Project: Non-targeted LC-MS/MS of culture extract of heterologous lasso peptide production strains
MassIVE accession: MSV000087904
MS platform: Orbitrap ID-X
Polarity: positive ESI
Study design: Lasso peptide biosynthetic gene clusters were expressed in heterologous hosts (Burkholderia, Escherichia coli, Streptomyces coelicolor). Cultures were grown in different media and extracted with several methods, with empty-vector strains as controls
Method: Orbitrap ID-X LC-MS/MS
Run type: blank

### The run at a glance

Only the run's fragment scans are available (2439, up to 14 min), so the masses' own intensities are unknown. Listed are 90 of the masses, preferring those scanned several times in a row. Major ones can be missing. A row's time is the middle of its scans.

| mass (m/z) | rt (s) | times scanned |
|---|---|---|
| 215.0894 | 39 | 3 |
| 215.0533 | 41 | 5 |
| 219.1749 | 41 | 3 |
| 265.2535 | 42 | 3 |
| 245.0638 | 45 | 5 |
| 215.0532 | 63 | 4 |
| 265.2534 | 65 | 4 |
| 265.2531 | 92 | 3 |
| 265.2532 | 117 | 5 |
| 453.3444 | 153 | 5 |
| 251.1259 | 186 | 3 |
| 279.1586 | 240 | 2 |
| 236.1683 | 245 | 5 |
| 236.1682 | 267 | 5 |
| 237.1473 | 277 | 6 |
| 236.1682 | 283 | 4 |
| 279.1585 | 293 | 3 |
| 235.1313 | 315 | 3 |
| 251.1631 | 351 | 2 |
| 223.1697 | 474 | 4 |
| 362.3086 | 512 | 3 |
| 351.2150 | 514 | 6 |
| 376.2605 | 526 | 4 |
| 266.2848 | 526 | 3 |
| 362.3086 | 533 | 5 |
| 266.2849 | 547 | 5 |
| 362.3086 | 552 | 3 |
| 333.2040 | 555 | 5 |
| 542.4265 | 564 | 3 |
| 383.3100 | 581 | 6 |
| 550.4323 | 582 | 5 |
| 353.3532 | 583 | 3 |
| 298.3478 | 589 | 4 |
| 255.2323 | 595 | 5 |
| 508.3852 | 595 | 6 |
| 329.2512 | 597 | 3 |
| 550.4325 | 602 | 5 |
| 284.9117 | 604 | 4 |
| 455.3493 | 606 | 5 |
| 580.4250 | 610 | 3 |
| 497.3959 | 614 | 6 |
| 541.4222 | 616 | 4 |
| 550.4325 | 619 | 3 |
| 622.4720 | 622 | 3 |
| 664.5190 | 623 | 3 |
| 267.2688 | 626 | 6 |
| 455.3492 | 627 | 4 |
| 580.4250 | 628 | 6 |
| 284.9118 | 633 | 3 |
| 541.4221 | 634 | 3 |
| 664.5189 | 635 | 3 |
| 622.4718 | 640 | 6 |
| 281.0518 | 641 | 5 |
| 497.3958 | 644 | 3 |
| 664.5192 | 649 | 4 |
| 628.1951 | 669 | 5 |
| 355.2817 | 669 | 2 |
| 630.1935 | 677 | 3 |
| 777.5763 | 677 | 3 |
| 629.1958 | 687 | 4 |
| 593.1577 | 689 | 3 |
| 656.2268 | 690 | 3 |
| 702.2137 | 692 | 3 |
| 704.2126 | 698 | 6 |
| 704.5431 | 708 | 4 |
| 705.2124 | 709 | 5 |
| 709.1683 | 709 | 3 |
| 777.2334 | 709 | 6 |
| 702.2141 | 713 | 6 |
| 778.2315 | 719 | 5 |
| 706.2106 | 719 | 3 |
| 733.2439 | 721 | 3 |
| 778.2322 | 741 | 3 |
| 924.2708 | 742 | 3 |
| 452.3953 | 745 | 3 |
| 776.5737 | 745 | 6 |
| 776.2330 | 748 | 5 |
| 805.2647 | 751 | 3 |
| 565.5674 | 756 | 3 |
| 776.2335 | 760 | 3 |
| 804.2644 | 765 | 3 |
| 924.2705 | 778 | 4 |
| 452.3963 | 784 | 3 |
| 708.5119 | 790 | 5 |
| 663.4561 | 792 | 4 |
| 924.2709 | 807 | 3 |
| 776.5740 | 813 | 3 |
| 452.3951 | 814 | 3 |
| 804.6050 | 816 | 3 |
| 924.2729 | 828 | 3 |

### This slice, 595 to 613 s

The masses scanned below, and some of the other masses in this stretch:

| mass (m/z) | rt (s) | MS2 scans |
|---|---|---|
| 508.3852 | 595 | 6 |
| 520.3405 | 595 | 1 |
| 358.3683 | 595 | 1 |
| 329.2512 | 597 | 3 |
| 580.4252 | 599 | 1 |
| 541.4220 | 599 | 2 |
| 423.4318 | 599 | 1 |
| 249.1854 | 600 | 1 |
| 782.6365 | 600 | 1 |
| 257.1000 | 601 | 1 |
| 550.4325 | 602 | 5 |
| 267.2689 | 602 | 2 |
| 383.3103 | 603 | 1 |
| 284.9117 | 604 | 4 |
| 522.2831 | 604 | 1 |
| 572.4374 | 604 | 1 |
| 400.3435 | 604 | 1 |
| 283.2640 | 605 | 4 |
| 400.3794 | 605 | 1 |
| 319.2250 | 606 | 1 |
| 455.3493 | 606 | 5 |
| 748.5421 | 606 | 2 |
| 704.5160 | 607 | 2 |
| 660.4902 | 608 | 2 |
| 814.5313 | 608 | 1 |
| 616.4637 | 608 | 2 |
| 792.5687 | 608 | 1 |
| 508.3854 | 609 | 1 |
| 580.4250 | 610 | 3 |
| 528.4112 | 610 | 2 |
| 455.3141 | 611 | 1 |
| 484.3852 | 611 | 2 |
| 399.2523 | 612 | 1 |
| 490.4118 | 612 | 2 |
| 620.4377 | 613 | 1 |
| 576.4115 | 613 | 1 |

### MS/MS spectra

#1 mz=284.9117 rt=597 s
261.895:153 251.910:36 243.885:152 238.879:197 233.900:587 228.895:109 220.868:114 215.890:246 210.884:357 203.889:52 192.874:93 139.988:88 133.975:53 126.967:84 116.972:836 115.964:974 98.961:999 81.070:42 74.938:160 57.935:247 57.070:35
Reads as inorganic or metal-containing ion.

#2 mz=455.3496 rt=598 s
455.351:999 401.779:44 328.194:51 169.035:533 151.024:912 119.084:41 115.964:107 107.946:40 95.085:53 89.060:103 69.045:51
Fragments with one fitting formula: 95.085 C7H11+, 89.060 C4H9O2+, 69.045 C3H5N2+.

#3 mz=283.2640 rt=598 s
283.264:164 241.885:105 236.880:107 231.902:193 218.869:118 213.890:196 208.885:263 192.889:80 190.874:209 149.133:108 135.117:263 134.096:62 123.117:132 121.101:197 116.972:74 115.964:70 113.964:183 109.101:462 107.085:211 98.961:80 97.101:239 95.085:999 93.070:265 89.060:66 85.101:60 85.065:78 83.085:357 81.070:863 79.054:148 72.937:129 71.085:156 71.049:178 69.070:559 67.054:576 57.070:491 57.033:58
Ion C18H35O2+, likely [M+H]+ of C18H34O2; structure open.
Peak assignments:
  283.264 precursor
  149.133 C11H17+
  135.117 C10H15+
  123.117 C9H15+
  121.101 C9H13+
  109.101 C8H13+
  107.085 C8H11+
  97.101 C7H13+
  95.085 C7H11+
  93.070 C7H9+
  85.101 C6H13+
  85.065 C5H9O+
  83.085 C6H11+
  81.070 C6H9+
  79.054 C6H7+
  71.085 C5H11+
  71.049 C4H7O+
  69.070 C5H9+
  67.054 C5H7+
  57.070 C4H9+
  57.033 C3H5O+

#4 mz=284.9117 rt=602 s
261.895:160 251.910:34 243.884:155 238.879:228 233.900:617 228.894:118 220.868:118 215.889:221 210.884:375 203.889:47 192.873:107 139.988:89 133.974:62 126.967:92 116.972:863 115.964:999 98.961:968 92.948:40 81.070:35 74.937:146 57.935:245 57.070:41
Reads as inorganic or metal-containing ion.

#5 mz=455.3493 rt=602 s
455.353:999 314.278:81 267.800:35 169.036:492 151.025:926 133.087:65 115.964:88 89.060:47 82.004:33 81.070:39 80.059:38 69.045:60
Fragments with one fitting formula: 89.060 C4H9O2+, 69.045 C3H5N2+.

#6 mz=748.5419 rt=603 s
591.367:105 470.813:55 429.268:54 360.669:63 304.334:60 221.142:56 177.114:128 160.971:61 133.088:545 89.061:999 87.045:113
Best ion formula, uncertain: C36H78NO14+.

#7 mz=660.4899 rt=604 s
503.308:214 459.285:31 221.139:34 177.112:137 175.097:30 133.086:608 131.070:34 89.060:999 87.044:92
[M+NH4]+ of C32H66O12; a weak lead is CCCCCCCCCCOCCOCCOCCOCCOCCOCCOCCOCCOCCOCCOCCO or something close to it. Class: Organooxygen compounds.
Peak assignments:
  503.308 C22H47O12+
  177.112 C8H17O4+
  89.060 C4H9O2+
  87.044 C4H7O2+
Candidates for C32H66O12 [M+NH4]+, with the chance of each:
  0.42 CCCCCCCCCCOCCOCCOCCOCCOCCOCCOCCOCCOCCOCCOCCO
  0.58 something else

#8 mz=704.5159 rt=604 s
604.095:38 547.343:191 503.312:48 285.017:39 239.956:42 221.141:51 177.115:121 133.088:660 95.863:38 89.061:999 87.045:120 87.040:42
Best ion formula, uncertain: C34H74NO13+.

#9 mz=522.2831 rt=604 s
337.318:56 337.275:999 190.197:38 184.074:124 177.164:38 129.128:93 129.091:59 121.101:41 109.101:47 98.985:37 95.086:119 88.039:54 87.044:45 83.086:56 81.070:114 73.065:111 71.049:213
Probably LPS 18:2, C24H44NO9P, as [M+H]+.
Peak assignments:
  337.275 C21H37O3+
  184.074 C5H15NO4P+
  129.128 C8H17O+
  129.091 C7H13O2+
  121.101 C9H13+
  109.101 C8H13+
  95.086 C7H11+
  88.039 C3H6NO2+
  87.044 C4H7O2+
  83.086 C6H11+
  81.070 C6H9+
  73.065 C4H9O+
  71.049 C4H7O+

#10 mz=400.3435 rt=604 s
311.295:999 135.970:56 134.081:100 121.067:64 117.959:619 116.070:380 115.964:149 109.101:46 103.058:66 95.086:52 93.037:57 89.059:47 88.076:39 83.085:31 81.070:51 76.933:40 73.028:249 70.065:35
Fragments with one fitting formula: 134.081 C5H12NO3+, 116.070 C5H10NO2+, 95.086 C7H11+, 81.070 C6H9+, 73.028 C3H5O2+.

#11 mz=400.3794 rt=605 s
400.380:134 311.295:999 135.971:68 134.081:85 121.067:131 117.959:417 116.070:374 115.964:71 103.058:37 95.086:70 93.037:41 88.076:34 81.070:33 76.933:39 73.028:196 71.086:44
Best ion formula, uncertain: C24H50NO3+. The call may need more than this one scan.
Peak assignments:
  400.380 precursor
  311.295 C20H39O2+
  134.081 C5H12NO3+
  116.070 C5H10NO2+
  95.086 C7H11+
  73.028 C3H5O2+
  71.086 C5H11+
Candidates for C24H50NO3 [M]+, with the chance of each:
  0.17 2-hydroxyethyl-dimethyl-(2-octadecanoyloxyethyl)azanium, CCCCCCCCCCCCCCCCCC(=O)OCC[N+](C)(C)CCO
  0.83 something else

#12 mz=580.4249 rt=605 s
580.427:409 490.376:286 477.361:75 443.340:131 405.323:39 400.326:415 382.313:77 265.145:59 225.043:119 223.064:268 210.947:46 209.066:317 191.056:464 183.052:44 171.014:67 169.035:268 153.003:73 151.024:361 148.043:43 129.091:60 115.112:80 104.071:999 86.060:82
Fragments with one fitting formula: 104.071 C4H10NO2+, 86.060 C4H8NO+.

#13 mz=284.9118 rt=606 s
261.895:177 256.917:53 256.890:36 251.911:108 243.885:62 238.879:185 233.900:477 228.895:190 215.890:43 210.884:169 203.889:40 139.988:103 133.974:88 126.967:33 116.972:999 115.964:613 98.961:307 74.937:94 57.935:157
Reads as inorganic or metal-containing ion.

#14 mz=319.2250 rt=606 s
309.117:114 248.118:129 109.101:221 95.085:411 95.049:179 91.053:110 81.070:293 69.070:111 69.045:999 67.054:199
Tentative formulas, best first: C16H27N6O+ 0.13; C15H31N2O5+ 0.09. Fragments with one fitting formula: 109.101 C8H13+, 95.085 C7H11+, 91.053 C7H7+, 81.070 C6H9+, 69.070 C5H9+, 69.045 C3H5N2+, 67.054 C5H7+.

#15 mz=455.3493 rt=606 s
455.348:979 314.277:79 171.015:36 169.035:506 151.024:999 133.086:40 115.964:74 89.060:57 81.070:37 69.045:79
Fragments with one fitting formula: 89.060 C4H9O2+, 69.045 C3H5N2+.

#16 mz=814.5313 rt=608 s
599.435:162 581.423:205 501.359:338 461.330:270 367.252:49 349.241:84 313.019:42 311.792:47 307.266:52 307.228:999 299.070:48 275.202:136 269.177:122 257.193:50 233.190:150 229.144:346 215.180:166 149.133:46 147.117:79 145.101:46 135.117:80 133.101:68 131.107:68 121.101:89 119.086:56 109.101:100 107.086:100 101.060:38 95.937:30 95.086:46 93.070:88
Fragments with one fitting formula: 147.117 C11H15+, 135.117 C10H15+, 121.101 C9H13+, 119.086 C9H11+, 109.101 C8H13+, 107.086 C8H11+, 93.070 C7H9+.

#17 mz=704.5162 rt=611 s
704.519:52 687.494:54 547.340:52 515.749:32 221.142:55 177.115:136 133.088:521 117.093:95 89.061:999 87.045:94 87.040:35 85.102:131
Best ion formula, uncertain: C34H74NO13+.

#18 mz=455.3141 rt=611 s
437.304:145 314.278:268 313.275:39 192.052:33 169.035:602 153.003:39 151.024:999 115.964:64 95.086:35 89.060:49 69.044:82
Precursor loses H2O to 437.304. Fragments with one fitting formula: 69.044 C3H5N2+.

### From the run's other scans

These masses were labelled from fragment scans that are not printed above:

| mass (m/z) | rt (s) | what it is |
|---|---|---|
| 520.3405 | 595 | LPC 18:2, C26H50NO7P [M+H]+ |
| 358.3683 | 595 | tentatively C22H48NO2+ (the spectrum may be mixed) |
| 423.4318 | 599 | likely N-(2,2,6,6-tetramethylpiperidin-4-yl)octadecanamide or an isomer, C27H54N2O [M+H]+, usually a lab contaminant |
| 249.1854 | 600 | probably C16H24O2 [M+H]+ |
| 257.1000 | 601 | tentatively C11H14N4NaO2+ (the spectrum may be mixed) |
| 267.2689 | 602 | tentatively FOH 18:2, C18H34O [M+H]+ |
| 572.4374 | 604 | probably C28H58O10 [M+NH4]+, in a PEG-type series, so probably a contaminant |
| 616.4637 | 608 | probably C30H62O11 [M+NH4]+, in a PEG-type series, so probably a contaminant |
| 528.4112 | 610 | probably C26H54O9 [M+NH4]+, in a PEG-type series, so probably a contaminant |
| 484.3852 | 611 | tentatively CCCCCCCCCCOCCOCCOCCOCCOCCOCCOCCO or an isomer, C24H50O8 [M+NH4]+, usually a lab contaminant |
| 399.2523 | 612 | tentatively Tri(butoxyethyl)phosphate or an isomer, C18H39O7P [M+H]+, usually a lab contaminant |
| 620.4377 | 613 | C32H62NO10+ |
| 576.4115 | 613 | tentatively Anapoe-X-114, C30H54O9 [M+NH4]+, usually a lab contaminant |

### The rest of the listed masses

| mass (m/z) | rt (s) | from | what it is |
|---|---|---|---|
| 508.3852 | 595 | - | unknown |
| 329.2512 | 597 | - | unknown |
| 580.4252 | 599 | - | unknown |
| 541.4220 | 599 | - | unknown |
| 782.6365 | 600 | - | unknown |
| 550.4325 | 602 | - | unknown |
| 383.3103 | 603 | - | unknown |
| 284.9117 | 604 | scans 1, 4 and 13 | probably an inorganic or metal-containing ion |
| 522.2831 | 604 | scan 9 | likely LPS 18:2, C24H44NO9P [M+H]+ |
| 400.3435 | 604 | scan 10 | unknown |
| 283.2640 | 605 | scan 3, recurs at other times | probably C18H34O2 [M+H]+ (perhaps background, or a peak's tail) |
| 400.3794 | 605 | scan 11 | tentatively C24H50NO3+ |
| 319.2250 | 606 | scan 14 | unknown |
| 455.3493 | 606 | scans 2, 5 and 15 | unknown |
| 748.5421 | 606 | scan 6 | tentatively C36H78NO14+, in a PEG-type series, so probably a contaminant |
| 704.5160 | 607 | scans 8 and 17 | tentatively C34H74NO13+, in a PEG-type series, so probably a contaminant |
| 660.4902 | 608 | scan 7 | tentatively CCCCCCCCCCOCCOCCOCCOCCOCCOCCOCCOCCOCCOCCOCCO or an isomer, C32H66O12 [M+NH4]+, usually a lab contaminant |
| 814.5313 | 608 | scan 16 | unknown |
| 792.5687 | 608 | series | likely an ethoxylated polymer, one of a series 44.026 Da apart in neutral mass |
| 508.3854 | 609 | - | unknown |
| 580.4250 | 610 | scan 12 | unknown |
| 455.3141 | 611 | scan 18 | unknown |
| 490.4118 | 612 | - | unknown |